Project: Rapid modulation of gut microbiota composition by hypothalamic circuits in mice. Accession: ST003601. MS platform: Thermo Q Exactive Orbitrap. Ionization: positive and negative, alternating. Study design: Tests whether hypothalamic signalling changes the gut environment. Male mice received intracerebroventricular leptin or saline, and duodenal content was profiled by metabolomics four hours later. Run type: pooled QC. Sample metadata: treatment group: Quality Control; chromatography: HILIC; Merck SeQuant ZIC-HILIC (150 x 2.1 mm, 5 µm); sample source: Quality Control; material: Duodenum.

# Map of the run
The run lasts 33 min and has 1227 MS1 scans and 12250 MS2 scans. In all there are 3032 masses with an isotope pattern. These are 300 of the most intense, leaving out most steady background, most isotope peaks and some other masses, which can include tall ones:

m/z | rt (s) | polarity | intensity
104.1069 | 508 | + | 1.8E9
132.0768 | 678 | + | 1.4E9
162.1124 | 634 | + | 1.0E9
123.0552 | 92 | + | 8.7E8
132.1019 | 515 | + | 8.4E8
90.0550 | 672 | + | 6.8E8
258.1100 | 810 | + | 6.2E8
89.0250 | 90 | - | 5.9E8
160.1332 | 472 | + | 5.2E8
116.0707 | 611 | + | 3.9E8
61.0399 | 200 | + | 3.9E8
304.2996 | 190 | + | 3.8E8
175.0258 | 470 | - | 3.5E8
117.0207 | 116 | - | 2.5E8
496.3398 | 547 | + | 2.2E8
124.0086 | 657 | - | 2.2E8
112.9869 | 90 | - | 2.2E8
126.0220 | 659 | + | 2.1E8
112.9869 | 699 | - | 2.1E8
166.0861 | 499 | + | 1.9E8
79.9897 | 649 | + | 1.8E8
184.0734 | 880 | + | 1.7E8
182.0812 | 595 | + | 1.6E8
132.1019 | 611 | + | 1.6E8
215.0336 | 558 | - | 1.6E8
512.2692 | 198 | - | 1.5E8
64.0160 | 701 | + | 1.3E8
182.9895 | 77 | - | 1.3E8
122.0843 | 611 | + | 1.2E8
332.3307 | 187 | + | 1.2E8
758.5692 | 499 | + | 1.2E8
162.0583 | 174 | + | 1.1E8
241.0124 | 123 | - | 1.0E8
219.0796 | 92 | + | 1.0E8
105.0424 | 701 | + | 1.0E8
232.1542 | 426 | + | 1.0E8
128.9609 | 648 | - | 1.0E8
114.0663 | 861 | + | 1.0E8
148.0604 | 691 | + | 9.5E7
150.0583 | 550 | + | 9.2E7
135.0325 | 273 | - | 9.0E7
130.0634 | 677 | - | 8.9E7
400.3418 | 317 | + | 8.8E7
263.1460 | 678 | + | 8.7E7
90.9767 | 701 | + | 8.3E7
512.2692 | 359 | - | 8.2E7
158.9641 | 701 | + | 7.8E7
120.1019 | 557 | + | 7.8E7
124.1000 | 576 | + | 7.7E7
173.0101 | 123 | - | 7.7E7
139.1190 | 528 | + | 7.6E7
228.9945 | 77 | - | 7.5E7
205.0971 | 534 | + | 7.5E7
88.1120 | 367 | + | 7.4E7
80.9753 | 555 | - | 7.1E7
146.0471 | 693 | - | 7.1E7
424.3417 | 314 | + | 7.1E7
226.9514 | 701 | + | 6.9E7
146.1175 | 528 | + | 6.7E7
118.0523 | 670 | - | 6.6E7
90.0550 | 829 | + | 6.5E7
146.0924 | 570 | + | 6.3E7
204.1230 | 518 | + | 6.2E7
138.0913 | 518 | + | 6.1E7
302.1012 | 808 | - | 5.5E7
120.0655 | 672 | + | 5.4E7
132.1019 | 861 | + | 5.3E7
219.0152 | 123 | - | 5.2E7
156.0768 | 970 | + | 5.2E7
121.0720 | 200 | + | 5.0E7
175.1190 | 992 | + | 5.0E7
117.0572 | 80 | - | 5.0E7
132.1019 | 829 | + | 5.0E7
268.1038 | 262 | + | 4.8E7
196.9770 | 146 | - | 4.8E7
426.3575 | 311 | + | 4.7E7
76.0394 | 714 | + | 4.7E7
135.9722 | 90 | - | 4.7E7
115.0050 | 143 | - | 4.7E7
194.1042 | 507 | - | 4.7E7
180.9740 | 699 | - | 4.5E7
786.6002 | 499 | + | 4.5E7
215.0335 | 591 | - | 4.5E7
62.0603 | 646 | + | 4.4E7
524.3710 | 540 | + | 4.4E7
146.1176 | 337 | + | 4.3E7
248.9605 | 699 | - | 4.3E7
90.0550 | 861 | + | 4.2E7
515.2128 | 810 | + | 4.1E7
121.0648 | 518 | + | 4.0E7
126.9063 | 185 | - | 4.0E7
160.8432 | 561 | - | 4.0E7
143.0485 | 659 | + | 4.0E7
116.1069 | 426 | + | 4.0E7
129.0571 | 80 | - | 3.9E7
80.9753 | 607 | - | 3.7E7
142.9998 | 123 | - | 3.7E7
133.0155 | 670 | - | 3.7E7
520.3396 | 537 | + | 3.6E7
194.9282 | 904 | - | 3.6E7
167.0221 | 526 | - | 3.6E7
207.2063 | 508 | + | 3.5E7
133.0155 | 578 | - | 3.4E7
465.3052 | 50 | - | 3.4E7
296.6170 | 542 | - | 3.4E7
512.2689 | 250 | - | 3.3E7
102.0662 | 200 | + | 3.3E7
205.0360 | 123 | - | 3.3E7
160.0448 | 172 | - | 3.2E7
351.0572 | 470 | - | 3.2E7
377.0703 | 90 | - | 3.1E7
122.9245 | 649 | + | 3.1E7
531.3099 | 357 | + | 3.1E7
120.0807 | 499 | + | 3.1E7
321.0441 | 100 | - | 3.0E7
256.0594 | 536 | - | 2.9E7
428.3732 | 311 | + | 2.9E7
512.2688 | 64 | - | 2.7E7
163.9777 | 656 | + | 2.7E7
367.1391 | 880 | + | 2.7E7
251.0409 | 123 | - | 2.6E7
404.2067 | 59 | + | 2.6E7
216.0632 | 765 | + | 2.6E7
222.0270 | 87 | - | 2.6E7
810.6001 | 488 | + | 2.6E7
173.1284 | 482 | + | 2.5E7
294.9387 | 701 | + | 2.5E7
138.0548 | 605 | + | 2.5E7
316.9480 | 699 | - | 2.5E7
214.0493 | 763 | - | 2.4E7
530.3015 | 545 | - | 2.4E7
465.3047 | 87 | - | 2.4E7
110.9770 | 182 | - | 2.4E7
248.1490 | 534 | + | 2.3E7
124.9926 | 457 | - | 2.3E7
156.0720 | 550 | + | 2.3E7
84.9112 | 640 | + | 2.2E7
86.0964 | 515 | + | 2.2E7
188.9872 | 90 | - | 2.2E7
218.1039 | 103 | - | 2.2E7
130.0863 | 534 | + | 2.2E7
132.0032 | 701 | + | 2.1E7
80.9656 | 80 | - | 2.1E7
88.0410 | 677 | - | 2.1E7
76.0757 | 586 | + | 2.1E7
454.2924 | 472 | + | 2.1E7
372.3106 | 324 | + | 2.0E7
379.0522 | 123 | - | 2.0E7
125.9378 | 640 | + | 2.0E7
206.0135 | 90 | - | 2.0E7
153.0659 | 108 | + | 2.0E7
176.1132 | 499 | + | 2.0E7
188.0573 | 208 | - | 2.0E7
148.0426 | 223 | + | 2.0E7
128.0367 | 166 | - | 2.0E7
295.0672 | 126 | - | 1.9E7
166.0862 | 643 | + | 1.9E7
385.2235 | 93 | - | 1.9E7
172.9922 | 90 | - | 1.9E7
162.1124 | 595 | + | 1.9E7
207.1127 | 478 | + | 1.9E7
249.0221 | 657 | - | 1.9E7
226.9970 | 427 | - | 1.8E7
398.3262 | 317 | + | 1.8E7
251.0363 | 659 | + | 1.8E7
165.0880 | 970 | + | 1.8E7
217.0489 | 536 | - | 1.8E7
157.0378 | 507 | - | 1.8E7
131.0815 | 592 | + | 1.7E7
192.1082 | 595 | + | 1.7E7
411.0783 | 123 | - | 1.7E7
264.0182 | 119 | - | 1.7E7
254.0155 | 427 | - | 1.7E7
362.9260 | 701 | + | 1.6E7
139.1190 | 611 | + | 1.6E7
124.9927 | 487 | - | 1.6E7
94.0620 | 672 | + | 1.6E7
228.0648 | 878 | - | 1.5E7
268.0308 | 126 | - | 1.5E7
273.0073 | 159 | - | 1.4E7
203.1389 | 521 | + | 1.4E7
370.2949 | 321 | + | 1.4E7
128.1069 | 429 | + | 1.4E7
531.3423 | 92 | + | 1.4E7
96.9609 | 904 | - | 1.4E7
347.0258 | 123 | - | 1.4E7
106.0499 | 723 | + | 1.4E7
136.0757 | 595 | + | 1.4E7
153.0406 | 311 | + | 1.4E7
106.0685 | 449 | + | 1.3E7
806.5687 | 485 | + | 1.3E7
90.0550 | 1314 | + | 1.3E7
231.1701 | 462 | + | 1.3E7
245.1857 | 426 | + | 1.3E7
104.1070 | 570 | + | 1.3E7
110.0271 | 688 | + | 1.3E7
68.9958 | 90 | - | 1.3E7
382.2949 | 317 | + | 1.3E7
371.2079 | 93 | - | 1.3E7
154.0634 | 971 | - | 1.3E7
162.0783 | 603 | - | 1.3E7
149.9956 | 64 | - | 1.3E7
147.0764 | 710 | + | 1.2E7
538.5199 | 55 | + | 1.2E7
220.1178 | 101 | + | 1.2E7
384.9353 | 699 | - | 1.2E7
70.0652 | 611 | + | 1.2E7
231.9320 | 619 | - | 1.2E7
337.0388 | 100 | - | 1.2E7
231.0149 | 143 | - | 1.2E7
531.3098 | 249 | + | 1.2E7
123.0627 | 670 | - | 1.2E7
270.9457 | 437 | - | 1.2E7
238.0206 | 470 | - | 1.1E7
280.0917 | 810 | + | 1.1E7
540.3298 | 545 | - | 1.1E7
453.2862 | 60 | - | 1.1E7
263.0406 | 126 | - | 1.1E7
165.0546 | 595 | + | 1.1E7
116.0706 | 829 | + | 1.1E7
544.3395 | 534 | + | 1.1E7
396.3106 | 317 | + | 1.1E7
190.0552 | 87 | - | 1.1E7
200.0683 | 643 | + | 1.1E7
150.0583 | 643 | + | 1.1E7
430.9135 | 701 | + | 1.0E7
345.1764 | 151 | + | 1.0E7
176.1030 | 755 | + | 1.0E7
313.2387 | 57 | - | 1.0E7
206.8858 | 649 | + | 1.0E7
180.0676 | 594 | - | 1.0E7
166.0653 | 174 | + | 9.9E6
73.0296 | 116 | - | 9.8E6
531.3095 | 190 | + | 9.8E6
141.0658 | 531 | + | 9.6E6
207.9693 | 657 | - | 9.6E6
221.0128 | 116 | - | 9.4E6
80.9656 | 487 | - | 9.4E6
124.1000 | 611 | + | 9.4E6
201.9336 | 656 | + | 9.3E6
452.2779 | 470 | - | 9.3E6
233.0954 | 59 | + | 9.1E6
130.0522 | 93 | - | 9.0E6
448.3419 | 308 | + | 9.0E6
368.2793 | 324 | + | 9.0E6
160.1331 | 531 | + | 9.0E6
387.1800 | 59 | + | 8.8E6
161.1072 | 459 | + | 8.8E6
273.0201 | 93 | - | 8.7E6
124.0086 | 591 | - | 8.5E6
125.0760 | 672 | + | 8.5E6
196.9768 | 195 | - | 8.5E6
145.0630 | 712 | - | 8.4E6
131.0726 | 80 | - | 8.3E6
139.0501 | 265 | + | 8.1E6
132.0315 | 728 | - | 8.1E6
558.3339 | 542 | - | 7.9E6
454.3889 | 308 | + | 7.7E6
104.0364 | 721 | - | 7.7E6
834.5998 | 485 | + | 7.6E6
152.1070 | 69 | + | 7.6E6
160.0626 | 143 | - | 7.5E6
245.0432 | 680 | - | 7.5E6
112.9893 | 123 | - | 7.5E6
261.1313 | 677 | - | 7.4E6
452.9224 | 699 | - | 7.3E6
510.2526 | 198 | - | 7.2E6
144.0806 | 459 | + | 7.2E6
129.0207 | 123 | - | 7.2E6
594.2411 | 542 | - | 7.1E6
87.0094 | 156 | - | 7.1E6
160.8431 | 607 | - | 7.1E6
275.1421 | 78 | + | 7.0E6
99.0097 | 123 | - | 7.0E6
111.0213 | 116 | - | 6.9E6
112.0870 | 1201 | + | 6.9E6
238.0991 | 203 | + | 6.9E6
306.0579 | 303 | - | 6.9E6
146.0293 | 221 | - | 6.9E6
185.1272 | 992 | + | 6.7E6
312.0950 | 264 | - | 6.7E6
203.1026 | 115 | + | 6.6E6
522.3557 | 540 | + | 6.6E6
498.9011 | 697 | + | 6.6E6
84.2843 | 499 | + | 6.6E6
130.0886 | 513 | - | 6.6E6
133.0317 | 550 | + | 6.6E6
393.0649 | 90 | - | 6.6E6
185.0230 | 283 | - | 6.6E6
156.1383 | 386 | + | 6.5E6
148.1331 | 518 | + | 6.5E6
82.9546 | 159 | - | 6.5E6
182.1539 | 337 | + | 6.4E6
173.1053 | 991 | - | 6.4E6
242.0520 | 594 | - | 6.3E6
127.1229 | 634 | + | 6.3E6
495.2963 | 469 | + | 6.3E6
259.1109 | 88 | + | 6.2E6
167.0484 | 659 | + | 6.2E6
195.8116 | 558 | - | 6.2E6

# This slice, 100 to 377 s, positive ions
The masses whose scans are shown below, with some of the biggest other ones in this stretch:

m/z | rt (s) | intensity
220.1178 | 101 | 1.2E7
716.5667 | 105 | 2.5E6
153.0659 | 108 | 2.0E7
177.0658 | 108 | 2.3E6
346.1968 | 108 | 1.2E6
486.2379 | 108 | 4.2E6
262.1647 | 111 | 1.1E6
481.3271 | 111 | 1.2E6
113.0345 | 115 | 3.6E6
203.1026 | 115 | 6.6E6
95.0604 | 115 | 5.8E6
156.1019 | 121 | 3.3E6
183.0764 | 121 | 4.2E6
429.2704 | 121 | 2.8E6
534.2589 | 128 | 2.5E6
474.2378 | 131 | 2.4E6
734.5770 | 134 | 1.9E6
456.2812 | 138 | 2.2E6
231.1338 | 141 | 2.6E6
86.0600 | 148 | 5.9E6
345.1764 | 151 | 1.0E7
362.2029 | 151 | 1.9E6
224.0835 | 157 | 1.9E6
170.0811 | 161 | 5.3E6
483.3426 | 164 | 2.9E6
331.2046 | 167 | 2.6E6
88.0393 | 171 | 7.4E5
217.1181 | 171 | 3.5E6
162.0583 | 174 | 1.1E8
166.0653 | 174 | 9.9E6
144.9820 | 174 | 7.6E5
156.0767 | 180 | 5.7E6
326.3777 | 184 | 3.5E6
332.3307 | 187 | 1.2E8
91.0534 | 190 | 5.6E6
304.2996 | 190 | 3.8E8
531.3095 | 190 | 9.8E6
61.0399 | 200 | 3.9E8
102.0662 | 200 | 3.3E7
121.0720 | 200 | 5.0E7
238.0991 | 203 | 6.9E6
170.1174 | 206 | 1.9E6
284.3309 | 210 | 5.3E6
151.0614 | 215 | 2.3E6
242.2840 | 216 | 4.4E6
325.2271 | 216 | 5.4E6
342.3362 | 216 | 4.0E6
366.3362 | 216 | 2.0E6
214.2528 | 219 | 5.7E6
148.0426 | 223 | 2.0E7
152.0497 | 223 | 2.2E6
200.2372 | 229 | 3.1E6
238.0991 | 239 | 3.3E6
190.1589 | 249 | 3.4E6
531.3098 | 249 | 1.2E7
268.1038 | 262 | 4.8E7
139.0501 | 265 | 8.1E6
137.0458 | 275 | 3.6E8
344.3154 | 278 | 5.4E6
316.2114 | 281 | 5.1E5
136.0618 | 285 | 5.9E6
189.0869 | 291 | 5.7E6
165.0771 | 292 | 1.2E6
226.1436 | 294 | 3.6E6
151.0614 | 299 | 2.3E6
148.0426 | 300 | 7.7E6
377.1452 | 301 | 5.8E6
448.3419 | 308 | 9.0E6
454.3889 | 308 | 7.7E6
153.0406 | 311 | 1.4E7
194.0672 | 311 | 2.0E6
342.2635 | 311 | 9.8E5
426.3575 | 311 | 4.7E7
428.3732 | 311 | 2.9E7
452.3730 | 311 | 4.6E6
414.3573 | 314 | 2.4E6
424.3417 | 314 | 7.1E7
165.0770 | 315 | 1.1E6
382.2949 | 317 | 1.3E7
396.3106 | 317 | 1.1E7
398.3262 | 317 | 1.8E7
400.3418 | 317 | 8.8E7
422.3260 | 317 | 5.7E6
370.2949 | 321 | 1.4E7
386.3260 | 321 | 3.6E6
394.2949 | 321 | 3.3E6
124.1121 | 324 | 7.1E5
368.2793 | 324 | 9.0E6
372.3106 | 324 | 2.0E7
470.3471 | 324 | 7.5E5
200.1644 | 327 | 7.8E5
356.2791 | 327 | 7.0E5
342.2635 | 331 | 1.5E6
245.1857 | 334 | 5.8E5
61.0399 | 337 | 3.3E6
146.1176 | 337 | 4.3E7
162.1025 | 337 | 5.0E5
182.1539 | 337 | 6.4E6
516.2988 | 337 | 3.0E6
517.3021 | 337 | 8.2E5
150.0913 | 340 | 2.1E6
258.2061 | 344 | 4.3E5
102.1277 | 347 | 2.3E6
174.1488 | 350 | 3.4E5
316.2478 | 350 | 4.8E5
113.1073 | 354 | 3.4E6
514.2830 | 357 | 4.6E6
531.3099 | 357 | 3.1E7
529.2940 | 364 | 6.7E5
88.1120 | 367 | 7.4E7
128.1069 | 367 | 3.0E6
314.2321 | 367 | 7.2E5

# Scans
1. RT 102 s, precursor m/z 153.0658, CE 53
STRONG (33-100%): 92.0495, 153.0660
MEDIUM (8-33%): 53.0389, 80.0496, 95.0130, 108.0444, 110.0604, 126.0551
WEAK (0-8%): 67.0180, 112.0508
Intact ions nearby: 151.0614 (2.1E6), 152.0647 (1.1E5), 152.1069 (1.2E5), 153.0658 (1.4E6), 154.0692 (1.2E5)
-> Level 3: C7H8N2O2 | [M+H]+ | Cn1ccc(=O)c(C(=N)O)c1 or isomer.
Assigned peaks: 53.0389: C4H5+ loss of C3H4N2O2; 67.0180: C4H3O+ loss of C3H6N2O; 80.0496: C5H6N+ loss of C2H3NO2; 92.0495: C6H6N+ loss of CH3NO2; 95.0130: C5H3O2+ loss of C2H6N2; 108.0444: C6H6NO+ loss of CH3NO; 153.0660: C7H9N2O2+ (precursor)

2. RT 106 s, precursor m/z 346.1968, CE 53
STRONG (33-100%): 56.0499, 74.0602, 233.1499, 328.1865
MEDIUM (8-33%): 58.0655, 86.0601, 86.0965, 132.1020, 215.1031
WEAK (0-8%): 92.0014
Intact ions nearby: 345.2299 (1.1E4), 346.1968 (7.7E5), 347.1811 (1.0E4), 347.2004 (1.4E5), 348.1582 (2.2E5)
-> Likely formula C15H27N3O6 ([M+H]+, ion C15H28N3O6+). Class: Carboxylic acids and derivatives.
Assigned peaks: 56.0499: C3H6N+; 58.0655: C3H8N+; 74.0602: C3H8NO+; 86.0601: C4H8NO+; 86.0965: C5H12N+; 132.1020: C6H14NO2+; 215.1031: C9H15N2O4+ loss of C6H13NO2; 233.1499: C10H21N2O4+ loss of C5H7NO2; 328.1865: C15H26N3O5+ loss of H2O

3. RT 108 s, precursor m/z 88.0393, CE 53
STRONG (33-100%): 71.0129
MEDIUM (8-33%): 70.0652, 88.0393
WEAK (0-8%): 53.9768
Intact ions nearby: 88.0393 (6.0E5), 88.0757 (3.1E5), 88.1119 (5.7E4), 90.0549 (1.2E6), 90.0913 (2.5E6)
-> Composition C3H6NO2+; not identified further.
Assigned peaks: 71.0129: C3H3O2+ loss of NH3; 88.0393: C3H6NO2+ (precursor)

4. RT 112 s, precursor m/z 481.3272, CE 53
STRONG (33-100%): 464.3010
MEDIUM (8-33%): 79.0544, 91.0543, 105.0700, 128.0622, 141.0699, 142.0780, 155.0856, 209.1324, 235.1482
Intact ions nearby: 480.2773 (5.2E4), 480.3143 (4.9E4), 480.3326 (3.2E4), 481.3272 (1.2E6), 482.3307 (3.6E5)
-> Likely formula C26H41NO6 ([M+NH4]+, ion C26H45N2O6+).
Assigned peaks: 79.0544: C6H7+; 91.0543: C7H7+; 105.0700: C8H9+; 128.0622: C10H8+•; 141.0699: C11H9+; 142.0780: C11H10+•; 155.0856: C12H11+; 209.1324: C16H17+; 235.1482: C18H19+; 464.3010: C26H42NO6+ loss of NH3
Possible structures for C26H41NO6 [M+NH4]+ (probability): 0.12 7-oxo-glycodeoxycholate, CC(CCC(=O)NCC(=O)O)C1CCC2C3C(=O)CC4CC(O)CCC4(C)C3CC(O)C12C; 0.88 not listed

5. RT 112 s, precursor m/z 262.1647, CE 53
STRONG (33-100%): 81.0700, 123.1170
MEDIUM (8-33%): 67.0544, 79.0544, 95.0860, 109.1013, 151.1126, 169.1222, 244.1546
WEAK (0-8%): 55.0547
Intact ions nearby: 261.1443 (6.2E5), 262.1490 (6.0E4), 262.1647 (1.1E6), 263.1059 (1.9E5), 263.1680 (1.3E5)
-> Likely formula C12H23NO5 ([M+H]+, ion C12H24NO5+). Class: Carboxylic acids and derivatives.
Assigned peaks: 55.0547: C4H7+; 67.0544: C5H7+ loss of C7H17NO5; 79.0544: C6H7+; 81.0700: C6H9+ loss of C6H15NO5; 95.0860: C7H11+ loss of C5H13NO5; 109.1013: C8H13+ loss of C4H11NO5; 123.1170: C9H15+ loss of C3H9NO5; 151.1126: C10H15O+; 169.1222: C10H17O2+ loss of C2H7NO3; 244.1546: C12H22NO4+ loss of H2O

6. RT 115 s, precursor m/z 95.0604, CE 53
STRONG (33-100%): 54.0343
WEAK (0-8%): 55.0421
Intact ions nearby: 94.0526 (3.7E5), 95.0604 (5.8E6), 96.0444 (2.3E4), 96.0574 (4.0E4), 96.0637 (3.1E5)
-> Composition C5H7N2+; not identified further.
Assigned peaks: 54.0343: C3H4N+ loss of C2H3N

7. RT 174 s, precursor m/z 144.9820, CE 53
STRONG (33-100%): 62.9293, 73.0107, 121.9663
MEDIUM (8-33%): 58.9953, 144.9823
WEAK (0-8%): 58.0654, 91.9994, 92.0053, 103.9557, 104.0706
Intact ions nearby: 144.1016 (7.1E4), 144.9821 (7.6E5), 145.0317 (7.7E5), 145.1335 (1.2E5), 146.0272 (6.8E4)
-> Likely inorganic or metal-containing ion. This scan alone may not settle the call. The spectrum may be mixed.

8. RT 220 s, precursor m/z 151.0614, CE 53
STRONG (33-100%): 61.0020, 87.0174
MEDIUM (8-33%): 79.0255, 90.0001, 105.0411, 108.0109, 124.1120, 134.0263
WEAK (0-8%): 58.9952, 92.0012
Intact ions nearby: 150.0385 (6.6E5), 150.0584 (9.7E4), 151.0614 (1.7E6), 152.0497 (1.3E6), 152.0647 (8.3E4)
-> Composition C6H7N4O+; not identified further. This scan alone may not settle the call. Much of the strong signal is not assigned to this ion.

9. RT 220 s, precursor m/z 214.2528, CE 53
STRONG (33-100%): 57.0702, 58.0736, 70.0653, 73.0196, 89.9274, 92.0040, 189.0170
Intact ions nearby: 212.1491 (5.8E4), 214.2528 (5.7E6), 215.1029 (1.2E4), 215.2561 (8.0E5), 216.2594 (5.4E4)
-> Composition C14H32N+; not identified further. This scan alone may not settle the call. Much of the strong signal is not assigned to this ion.

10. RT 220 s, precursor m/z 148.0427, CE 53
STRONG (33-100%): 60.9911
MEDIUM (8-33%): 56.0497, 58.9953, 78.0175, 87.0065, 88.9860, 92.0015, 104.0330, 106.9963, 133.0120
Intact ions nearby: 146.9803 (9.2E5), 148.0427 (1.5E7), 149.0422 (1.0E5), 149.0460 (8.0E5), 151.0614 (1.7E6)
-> Composition C5H10NO2S+; not identified further. This scan alone may not settle the call. Much of the strong signal is not assigned to this ion.

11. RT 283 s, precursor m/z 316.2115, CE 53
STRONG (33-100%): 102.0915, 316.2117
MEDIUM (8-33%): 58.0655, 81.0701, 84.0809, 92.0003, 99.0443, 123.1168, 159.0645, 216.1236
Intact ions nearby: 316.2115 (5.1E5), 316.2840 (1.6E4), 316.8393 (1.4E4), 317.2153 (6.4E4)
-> Likely formula C16H29NO5 ([M+H]+, ion C16H30NO5+).
Assigned peaks: 58.0655: C3H8N+; 81.0701: C6H9+; 84.0809: C5H10N+; 99.0443: C5H7O2+; 102.0915: C5H12NO+; 123.1168: C9H15+ loss of C7H15NO5; 159.0645: C7H11O4+ loss of C9H19NO; 216.1236: C10H18NO4+ loss of C6H12O; 316.2117: C16H30NO5+ (precursor)
Possible structures for C16H29NO5 [M+H]+ (probability): 0.55 COC(=O)CCC(=O)OCCN1C(C)(C)CC(O)CC1(C)C; 0.04 CC1(C)CC(O)CC(C)(C)N1CCOC(=O)CCCC(=O)O (in silico); 0.41 not listed

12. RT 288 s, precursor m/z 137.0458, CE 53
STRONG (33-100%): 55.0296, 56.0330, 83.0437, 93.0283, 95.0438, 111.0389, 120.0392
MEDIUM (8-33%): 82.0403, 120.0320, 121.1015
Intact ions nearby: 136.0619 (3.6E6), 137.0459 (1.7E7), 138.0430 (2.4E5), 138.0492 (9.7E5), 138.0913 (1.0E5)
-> Likely formula C5H4N4O ([M+H]+, ion C5H5N4O+). Much of the strong signal is not assigned to this ion.

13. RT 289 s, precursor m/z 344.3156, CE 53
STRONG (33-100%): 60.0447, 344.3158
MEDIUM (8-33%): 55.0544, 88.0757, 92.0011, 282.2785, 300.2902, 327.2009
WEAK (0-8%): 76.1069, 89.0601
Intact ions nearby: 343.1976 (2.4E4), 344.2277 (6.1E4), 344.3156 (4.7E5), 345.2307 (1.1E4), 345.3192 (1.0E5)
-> Tentative composition C20H42NO3+.
Assigned peaks: 55.0544: C4H7+; 60.0447: C2H6NO+; 88.0757: C4H10NO+; 282.2785: C18H36NO+ loss of C2H6O2; 300.2902: C18H38NO2+ loss of C2H4O; 344.3158: C20H42NO3+ (precursor)
Possible structures for C20H41NO3 [M+H]+ (probability): 0.07 4-(hydroxymethyl)-2-methyl-6-tetradecyl-1,3-oxazinan-5-ol, CCCCCCCCCCCCCCC1OC(C)NC(CO)C1O; 0.93 not listed

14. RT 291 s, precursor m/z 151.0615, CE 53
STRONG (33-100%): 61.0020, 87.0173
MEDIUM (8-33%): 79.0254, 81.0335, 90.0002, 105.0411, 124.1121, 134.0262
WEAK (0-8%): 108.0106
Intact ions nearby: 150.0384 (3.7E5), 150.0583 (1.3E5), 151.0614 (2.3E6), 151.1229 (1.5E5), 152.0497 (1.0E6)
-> Composition C6H7N4O+; not identified further. This scan alone may not settle the call. Much of the strong signal is not assigned to this ion.

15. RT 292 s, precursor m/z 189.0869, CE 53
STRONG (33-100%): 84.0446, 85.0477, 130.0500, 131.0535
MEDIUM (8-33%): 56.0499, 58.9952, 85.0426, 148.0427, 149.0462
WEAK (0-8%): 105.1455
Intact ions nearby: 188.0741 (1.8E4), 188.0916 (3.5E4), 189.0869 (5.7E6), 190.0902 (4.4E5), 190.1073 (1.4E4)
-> Composition C7H13N2O4+; not identified further. Much of the strong signal is not assigned to this ion.

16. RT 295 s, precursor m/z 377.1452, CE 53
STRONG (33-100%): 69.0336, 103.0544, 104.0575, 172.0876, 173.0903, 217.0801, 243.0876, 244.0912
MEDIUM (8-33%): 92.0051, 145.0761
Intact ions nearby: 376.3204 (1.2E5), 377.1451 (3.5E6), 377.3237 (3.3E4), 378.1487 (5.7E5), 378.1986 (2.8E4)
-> Tentatively Riboflavin, Cc1cc2nc3c(=O)[nH]c(=O)nc-3n(CC(O)C(O)C(O)CO)c2cc1C (C17H20N4O6, [M+H]+). Class: Pteridines and derivatives.
Assigned peaks: 69.0336: C4H5O+; 103.0544: C8H7+; 145.0761: C9H9N2+; 172.0876: C10H10N3+; 243.0876: C12H11N4O2+ loss of C5H10O4
Possible structures for C17H20N4O6 [M+H]+ (probability): 0.55 Riboflavin, Cc1cc2nc3c(=O)[nH]c(=O)nc-3n(CC(O)C(O)C(O)CO)c2cc1C; 0.12 Cc1cc2nc3[nH]c(=O)n(CC(O)C(O)C(O)CO)c(=O)c3nc2cc1C; 0.09 Cc1cc2nc(-c3nnco3)c(=O)n(CC(O)C(O)C(O)CO)c2cc1C; 0.04 Cc1cccc2c1nc1c(=O)n(C)c(=O)nc-1n2CC(O)C(O)C(O)CO; 0.20 not listed

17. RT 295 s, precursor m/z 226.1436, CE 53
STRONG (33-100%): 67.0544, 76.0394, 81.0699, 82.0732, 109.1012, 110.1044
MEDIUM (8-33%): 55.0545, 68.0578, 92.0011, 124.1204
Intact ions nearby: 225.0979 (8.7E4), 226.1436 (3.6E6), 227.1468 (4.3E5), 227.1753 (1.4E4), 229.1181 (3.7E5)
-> Tentative composition C12H20NO3+. Much of the strong signal is not assigned to this ion.

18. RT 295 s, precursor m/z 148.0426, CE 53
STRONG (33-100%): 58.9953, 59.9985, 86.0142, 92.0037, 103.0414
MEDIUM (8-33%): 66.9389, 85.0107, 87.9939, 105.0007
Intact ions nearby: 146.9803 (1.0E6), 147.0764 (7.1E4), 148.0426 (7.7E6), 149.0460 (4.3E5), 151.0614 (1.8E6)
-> Composition C5H10NO2S+; not identified further.

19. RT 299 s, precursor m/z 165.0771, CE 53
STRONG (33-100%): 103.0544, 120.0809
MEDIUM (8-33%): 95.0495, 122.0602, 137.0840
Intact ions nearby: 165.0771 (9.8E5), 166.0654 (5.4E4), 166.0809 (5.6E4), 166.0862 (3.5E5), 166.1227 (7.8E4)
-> Composition C7H9N4O+; not identified further. This scan alone may not settle the call. Much of the strong signal is not assigned to this ion.

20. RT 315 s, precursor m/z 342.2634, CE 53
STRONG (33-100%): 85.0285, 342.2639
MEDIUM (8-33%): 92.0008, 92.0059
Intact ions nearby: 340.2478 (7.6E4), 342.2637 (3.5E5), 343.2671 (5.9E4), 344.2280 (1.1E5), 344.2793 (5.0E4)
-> Composition C19H36NO4+; not identified further. This scan alone may not settle the call.
Assigned peaks: 85.0285: C4H5O2+; 342.2639: C19H36NO4+ (precursor)

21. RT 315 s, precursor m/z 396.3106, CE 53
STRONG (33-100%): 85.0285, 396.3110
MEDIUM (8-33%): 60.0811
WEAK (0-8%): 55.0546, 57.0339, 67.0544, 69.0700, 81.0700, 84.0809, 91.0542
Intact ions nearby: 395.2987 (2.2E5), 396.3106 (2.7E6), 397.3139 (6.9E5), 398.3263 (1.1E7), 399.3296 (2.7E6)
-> Composition C23H42NO4+; not identified further. Class: Fatty Acyls.
Assigned peaks: 55.0546: C4H7+; 57.0339: C3H5O+; 60.0811: C3H10N+; 67.0544: C5H7+; 69.0700: C5H9+; 81.0700: C6H9+; 84.0809: C5H10N+; 85.0285: C4H5O2+; 396.3110: C23H42NO4+ (precursor)

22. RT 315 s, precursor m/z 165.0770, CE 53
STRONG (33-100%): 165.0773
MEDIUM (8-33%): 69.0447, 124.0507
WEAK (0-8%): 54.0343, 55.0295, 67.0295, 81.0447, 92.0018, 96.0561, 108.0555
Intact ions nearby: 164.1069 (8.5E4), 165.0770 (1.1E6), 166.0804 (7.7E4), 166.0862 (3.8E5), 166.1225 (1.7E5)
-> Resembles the [M+H]+ spectrum of 7-methylxanthine (Cn1cnc2[nH]c(=O)[nH]c(=O)c21, m/z 167.0564); the precursor differs by +CH2 -O. 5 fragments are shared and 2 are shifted. Formula C7H8N4O, [M+H]+. Treat the relationship as a lead only.
Assigned peaks: 54.0343: C3H4N+ loss of C4H5N3O; 55.0295: C2H3N2+ loss of C5H6N2O; 67.0295: C3H3N2+ loss of C4H6N2O; 69.0447: C3H5N2+ loss of C4H4N2O; 81.0447: C4H5N2+ loss of C3H4N2O; 96.0561: C4H6N3+ loss of C3H3NO; 124.0507: C5H6N3O+ loss of C2H3N; 165.0773: C7H9N4O+ (precursor)

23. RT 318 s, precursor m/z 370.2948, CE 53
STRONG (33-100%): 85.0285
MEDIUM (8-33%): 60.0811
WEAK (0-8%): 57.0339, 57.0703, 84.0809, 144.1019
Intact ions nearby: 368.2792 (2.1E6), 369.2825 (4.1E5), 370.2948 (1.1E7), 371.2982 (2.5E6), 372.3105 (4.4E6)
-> Composition C21H40NO4+; not identified further.
Assigned peaks: 57.0339: C3H5O+; 60.0811: C3H10N+; 85.0285: C4H5O2+

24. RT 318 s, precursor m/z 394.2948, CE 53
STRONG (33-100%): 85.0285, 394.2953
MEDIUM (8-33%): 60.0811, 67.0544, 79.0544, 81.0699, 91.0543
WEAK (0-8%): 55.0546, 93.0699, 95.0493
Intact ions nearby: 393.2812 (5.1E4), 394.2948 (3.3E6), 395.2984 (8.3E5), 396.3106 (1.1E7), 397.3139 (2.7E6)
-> Composition C23H40NO4+; not identified further. Class: Fatty Acyls.
Assigned peaks: 55.0546: C4H7+; 60.0811: C3H10N+; 67.0544: C5H7+; 79.0544: C6H7+; 81.0699: C6H9+; 85.0285: C4H5O2+; 91.0543: C7H7+; 93.0699: C7H9+; 95.0493: C6H7O+; 394.2953: C23H40NO4+ (precursor)

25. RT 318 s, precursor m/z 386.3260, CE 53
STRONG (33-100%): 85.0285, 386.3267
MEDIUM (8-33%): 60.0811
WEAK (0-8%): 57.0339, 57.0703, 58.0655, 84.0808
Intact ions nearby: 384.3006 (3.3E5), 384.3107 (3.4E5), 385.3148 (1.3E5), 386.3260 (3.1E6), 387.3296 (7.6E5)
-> [M+H]+ of CAR 15:0, C22H43NO4 (rule-based lipid annotation).
Assigned peaks: 57.0339: C3H5O+; 60.0811: C3H10N+; 85.0285: C4H5O2+; 386.3267: C22H44NO4+ (precursor)

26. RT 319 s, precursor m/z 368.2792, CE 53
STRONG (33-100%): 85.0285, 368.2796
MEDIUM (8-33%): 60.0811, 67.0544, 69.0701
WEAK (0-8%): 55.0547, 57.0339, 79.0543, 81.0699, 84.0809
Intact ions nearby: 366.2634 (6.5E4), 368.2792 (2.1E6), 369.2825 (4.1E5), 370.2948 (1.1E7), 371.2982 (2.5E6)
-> [M+H]+ of CAR 14:2, C21H37NO4 (rule-based lipid annotation).
Assigned peaks: 55.0547: C4H7+; 57.0339: C3H5O+; 60.0811: C3H10N+; 67.0544: C5H7+; 69.0701: C5H9+; 79.0543: C6H7+; 81.0699: C6H9+; 84.0809: C5H10N+; 85.0285: C4H5O2+; 368.2796: C21H38NO4+ (precursor)

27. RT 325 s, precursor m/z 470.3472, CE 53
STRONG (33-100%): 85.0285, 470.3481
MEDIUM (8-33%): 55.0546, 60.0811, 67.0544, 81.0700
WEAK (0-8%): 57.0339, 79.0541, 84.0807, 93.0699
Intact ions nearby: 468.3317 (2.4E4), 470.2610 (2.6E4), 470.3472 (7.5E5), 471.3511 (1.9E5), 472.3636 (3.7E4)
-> CAR 19:2;O2, C26H47NO6, [M+H]+; acylcarnitine by its class-specific fragments.
Assigned peaks: 55.0546: C4H7+; 57.0339: C3H5O+; 60.0811: C3H10N+; 67.0544: C5H7+; 79.0541: C6H7+; 81.0700: C6H9+; 84.0807: C5H10N+; 85.0285: C4H5O2+; 93.0699: C7H9+; 470.3481: C26H48NO6+ (precursor)

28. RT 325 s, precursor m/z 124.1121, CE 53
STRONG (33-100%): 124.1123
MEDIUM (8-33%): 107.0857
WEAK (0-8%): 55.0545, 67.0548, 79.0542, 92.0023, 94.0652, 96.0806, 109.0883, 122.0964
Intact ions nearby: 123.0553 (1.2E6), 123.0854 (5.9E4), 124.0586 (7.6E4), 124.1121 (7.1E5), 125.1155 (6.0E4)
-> Likely formula C8H13N ([M+H]+, ion C8H14N+).
Assigned peaks: 55.0545: C4H7+ loss of C4H7N; 67.0548: C5H7+ loss of C3H7N; 79.0542: C6H7+ loss of C2H7N; 94.0652: C6H8N+ loss of C2H6; 96.0806: C6H10N+ loss of C2H4; 107.0857: C8H11+ loss of NH3; 124.1123: C8H14N+ (precursor)

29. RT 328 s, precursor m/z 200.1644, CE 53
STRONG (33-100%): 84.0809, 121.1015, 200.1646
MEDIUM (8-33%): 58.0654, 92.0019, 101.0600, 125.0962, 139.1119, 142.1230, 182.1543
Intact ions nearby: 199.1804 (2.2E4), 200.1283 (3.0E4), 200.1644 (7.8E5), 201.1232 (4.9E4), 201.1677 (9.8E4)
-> Tentative composition C11H22NO2+.
Assigned peaks: 58.0654: C3H8N+ loss of C8H14O2; 84.0809: C5H10N+ loss of C6H12O2; 101.0600: C5H9O2+ loss of C6H13N; 121.1015: C9H13+; 125.0962: C8H13O+ loss of C3H9NO; 139.1119: C9H15O+ loss of C2H7NO; 142.1230: C8H16NO+ loss of C3H6O; 182.1543: C11H20NO+ loss of H2O; 200.1646: C11H22NO2+ (precursor)

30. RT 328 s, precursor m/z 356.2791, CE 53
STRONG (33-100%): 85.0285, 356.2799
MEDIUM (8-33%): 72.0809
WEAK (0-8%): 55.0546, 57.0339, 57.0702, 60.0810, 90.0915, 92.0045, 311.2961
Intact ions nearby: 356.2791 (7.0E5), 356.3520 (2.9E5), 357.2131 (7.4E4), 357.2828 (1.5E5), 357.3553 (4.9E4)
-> Composition C20H38NO4+; not identified further. Class: Fatty Acyls.
Assigned peaks: 55.0546: C4H7+; 57.0339: C3H5O+; 57.0702: C4H9+; 72.0809: C4H10N+; 85.0285: C4H5O2+; 90.0915: C4H12NO+; 356.2799: C20H38NO4+ (precursor)

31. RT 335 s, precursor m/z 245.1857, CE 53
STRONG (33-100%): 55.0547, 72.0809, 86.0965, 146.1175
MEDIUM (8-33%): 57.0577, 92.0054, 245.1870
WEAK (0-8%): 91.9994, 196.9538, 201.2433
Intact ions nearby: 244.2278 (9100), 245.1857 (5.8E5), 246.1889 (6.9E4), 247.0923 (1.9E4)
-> Likely formula C12H24N2O3 ([M+H]+, ion C12H25N2O3+). Class: Carboxylic acids and derivatives.
Assigned peaks: 55.0547: C4H7+ loss of C8H18N2O3; 72.0809: C4H10N+ loss of C8H15NO3; 86.0965: C5H12N+ loss of C7H13NO3; 146.1175: C7H16NO2+ loss of C5H9NO; 245.1870: C12H25N2O3+ (precursor)

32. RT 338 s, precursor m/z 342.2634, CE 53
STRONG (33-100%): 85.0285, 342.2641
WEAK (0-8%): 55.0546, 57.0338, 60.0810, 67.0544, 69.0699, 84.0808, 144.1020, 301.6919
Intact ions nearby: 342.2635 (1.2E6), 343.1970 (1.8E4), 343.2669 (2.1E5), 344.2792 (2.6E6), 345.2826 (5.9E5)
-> Composition C19H36NO4+; not identified further. Class: Fatty Acyls.
Assigned peaks: 55.0546: C4H7+; 57.0338: C3H5O+; 60.0810: C3H10N+; 85.0285: C4H5O2+; 342.2641: C19H36NO4+ (precursor)

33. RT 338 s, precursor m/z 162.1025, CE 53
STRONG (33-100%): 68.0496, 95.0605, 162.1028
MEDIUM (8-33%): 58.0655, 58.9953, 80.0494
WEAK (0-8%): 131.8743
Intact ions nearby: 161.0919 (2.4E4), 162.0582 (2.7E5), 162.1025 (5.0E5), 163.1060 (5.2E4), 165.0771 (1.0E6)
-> Likely formula C9H11N3 ([M+H]+, ion C9H12N3+).
Assigned peaks: 58.0655: C3H8N+ loss of C6H4N2; 68.0496: C4H6N+ loss of C5H6N2; 80.0494: C5H6N+ loss of C4H6N2; 95.0605: C5H7N2+ loss of C4H5N; 162.1028: C9H12N3+ (precursor)
Possible structures for C9H11N3 [M+H]+ (probability): 0.45 5-(2-pyrrol-1-ylethyl)-1H-imidazole, c1ccn(CCc2cnc[nH]2)c1; 0.55 not listed

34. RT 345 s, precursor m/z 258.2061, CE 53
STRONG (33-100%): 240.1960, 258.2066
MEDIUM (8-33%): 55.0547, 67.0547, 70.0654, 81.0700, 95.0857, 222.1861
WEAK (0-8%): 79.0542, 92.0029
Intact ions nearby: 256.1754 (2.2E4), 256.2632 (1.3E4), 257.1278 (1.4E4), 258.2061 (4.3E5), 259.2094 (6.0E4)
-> Likely formula C14H27NO3 ([M+H]+, ion C14H28NO3+).
Assigned peaks: 55.0547: C4H7+; 67.0547: C5H7+ loss of C9H21NO3; 70.0654: C4H8N+ loss of C10H20O3; 79.0542: C6H7+; 81.0700: C6H9+ loss of C8H19NO3; 95.0857: C7H11+ loss of C7H17NO3; 222.1861: C14H24NO+ loss of 2 H2O; 240.1960: C14H26NO2+ loss of H2O; 258.2066: C14H28NO3+ (precursor)
Possible structures for C14H27NO3 [M+H]+ (probability): 0.46 CC1NC(CCCCCCCC(=O)O)CCC1O; 0.54 not listed

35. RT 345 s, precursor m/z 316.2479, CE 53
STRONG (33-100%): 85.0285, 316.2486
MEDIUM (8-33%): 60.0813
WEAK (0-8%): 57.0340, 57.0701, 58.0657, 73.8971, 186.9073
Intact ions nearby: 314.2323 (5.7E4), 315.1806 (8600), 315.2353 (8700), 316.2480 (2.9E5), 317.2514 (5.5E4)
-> Composition C17H34NO4+; not identified further.
Assigned peaks: 57.0340: C3H5O+; 60.0813: C3H10N+; 85.0285: C4H5O2+; 316.2486: C17H34NO4+ (precursor)

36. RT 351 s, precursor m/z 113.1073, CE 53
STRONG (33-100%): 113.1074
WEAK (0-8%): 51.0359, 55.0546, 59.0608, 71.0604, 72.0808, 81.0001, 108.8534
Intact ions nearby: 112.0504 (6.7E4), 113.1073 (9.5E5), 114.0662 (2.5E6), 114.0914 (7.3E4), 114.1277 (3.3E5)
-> Composition C6H13N2+; not identified further.
Assigned peaks: 55.0546: C4H7+ loss of C2H6N2; 59.0608: C2H7N2+ loss of C4H6; 71.0604: C3H7N2+ loss of C3H6; 72.0808: C4H10N+ loss of C2H3N; 113.1074: C6H13N2+ (precursor)

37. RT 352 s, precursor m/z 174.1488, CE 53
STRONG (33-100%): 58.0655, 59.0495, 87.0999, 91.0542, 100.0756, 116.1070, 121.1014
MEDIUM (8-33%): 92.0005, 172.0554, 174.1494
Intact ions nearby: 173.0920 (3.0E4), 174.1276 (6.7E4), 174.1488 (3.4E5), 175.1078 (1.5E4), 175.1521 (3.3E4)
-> Composition C9H20NO2+; not identified further.
Assigned peaks: 58.0655: C3H8N+ loss of C6H12O2; 59.0495: C3H7O+ loss of C6H13NO; 91.0542: C7H7+; 100.0756: C5H10NO+ loss of C4H10O; 116.1070: C6H14NO+ loss of C3H6O; 121.1014: C9H13+ loss of 2 H2O + NH3; 174.1494: C9H20NO2+ (precursor)

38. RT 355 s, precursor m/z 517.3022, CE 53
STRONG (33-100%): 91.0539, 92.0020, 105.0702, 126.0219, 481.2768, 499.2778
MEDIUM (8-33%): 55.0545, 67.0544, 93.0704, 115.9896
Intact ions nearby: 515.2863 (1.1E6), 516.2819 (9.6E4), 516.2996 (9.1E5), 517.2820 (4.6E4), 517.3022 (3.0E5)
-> Tentative composition C26H46NO7S+. What was isolated is the M+1 isotope of that ion.

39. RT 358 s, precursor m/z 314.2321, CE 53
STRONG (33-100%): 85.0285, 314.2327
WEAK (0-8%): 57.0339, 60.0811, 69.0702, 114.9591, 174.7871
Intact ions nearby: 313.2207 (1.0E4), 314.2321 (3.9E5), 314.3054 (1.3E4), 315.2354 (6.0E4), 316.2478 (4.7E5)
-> Composition C17H32NO4+; not identified further. Class: Fatty Acyls.
Assigned peaks: 60.0811: C3H10N+; 69.0702: C5H9+; 85.0285: C4H5O2+; 314.2327: C17H32NO4+ (precursor)

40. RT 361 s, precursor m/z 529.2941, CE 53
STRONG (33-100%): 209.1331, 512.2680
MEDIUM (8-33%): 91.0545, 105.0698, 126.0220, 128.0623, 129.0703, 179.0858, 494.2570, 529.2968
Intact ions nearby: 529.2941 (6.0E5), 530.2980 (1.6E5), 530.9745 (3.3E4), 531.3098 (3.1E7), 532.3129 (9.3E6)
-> Tentative composition C26H45N2O7S+.
Assigned peaks: 91.0545: C7H7+; 105.0698: C8H9+; 126.0220: C2H8NO3S+; 128.0623: C10H8+•; 129.0703: C10H9+; 209.1331: C16H17+; 494.2570: C26H40NO6S+ loss of H2O + NH3; 512.2680: C26H42NO7S+ loss of NH3; 529.2968: C26H45N2O7S+ (precursor)

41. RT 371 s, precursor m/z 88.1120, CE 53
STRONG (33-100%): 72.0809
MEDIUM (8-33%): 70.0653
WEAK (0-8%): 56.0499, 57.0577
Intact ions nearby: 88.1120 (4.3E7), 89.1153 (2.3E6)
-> Composition C5H14N+; not identified further.
Assigned peaks: 72.0809: C4H10N+ loss of CH4

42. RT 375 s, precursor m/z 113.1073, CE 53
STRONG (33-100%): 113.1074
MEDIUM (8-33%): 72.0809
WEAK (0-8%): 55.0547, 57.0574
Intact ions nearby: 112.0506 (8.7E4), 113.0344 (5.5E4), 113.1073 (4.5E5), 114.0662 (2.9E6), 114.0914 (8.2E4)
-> Composition C6H13N2+; not identified further.
Assigned peaks: 55.0547: C4H7+ loss of C2H6N2; 72.0809: C4H10N+ loss of C2H3N; 113.1074: C6H13N2+ (precursor)

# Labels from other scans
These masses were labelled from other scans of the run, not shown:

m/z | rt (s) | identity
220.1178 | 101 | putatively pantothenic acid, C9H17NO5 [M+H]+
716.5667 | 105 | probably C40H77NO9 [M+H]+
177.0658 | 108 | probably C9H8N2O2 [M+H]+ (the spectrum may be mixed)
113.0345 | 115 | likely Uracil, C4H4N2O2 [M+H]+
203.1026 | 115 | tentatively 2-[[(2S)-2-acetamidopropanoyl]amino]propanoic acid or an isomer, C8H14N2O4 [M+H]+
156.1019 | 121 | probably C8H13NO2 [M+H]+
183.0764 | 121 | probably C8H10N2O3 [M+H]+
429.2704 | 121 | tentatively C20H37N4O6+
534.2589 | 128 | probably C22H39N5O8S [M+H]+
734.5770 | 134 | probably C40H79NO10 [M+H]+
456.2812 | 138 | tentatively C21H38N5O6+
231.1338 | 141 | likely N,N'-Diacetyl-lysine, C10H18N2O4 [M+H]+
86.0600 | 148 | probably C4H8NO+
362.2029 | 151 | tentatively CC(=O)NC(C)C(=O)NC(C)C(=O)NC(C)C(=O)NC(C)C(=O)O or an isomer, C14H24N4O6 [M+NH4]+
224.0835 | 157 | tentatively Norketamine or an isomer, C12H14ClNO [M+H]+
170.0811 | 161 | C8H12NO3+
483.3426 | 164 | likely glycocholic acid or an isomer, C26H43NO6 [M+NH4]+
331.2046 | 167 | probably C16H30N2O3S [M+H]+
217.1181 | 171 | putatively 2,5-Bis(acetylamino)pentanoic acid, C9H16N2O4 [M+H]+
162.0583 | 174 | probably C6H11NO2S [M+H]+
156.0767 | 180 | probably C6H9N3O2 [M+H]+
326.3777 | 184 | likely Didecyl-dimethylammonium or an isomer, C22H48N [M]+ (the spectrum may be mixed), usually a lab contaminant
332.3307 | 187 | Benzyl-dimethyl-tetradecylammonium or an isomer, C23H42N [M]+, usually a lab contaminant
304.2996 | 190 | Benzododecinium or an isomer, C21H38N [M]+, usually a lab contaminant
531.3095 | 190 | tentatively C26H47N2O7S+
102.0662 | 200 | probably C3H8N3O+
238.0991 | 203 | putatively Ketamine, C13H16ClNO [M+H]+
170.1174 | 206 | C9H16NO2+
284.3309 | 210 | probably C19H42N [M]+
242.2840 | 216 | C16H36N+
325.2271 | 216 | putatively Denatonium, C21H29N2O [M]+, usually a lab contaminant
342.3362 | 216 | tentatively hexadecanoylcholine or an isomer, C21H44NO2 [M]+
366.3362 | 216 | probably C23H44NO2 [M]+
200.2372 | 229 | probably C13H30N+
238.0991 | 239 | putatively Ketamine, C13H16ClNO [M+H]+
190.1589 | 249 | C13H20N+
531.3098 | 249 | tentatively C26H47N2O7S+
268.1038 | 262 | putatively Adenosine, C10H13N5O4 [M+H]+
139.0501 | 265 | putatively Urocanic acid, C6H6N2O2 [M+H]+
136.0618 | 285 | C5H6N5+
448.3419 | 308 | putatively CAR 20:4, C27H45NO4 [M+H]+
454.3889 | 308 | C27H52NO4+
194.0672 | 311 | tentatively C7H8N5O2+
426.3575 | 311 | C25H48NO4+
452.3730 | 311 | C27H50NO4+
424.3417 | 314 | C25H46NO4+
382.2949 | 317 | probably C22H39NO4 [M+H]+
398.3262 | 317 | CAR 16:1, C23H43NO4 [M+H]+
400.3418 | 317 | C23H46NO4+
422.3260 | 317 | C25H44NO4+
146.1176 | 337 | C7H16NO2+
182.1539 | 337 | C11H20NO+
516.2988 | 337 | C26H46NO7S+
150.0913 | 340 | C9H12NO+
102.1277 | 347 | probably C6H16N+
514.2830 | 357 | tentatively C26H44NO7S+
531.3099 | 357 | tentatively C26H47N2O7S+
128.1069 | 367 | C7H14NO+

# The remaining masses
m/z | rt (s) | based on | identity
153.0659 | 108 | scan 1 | tentatively Cn1ccc(=O)c(C(=N)O)c1 or an isomer, C7H8N2O2 [M+H]+
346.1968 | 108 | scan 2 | probably C15H27N3O6 [M+H]+
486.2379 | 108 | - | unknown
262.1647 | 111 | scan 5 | probably C12H23NO5 [M+H]+
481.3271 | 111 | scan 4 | probably C26H41NO6 [M+NH4]+
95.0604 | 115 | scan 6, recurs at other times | C5H7N2+ (perhaps background, or a peak's tail)
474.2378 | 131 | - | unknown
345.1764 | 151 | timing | probably [M+H]+ of the molecule that gives 362.2029 (C14H24N4O6)
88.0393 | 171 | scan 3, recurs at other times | C3H6NO2+ (perhaps background, or a peak's tail)
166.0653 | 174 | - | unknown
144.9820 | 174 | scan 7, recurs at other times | probably an inorganic or metal-containing ion (perhaps background, or a peak's tail)
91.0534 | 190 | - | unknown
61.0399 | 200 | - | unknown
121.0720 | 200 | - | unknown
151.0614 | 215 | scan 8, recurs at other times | probably C6H7N4O+ (the spectrum may be mixed) (perhaps background, or a peak's tail)
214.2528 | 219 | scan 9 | probably C14H32N+ (the spectrum may be mixed)
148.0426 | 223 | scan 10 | probably C5H10NO2S+ (the spectrum may be mixed)
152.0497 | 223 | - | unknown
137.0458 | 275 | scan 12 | probably C5H4N4O [M+H]+ (the spectrum may be mixed)
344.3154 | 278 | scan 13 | tentatively C20H42NO3+
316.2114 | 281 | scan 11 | probably C16H29NO5 [M+H]+
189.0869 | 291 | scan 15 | probably C7H13N2O4+ (the spectrum may be mixed)
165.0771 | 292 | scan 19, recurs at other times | probably C7H9N4O+ (the spectrum may be mixed) (perhaps background, or a peak's tail)
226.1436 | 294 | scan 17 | tentatively C12H20NO3+ (the spectrum may be mixed)
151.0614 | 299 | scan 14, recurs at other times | probably C6H7N4O+ (the spectrum may be mixed) (perhaps background, or a peak's tail)
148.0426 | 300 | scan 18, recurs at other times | probably C5H10NO2S+ (perhaps background, or a peak's tail)
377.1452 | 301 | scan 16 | tentatively Riboflavin, C17H20N4O6 [M+H]+
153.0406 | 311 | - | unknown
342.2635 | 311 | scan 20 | probably C19H36NO4+
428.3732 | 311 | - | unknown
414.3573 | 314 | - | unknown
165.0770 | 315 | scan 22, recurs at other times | probably C7H8N4O [M+H]+ (perhaps background, or a peak's tail)
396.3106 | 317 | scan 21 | C23H42NO4+
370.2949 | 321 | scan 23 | C21H40NO4+
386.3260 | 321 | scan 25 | CAR 15:0, C22H43NO4 [M+H]+
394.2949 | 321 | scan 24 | C23H40NO4+
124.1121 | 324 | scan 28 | probably C8H13N [M+H]+
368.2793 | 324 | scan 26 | CAR 14:2, C21H37NO4 [M+H]+
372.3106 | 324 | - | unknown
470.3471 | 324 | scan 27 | CAR 19:2;O2, C26H47NO6 [M+H]+
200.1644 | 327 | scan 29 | tentatively C11H22NO2+
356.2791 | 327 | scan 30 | C20H38NO4+
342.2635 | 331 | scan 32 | C19H36NO4+
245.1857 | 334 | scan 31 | probably C12H24N2O3 [M+H]+
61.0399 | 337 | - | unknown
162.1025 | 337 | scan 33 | probably C9H11N3 [M+H]+
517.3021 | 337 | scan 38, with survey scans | probably an isotope peak of 516.2988
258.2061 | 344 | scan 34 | probably C14H27NO3 [M+H]+
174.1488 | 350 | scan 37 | C9H20NO2+
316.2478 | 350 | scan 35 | C17H34NO4+
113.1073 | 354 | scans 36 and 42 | C6H13N2+
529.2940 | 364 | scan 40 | tentatively C26H45N2O7S+
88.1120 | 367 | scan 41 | C5H14N+
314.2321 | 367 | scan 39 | C17H32NO4+

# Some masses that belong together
- At 151 s, 2 masses probably come from one molecule, tentatively CC(=O)NC(C)C(=O)NC(C)C(=O)NC(C)C(=O)NC(C)C(=O)O or an isomer (C14H24N4O6): 362.2029 [M+NH4]+ and 345.1764 [M+H]+.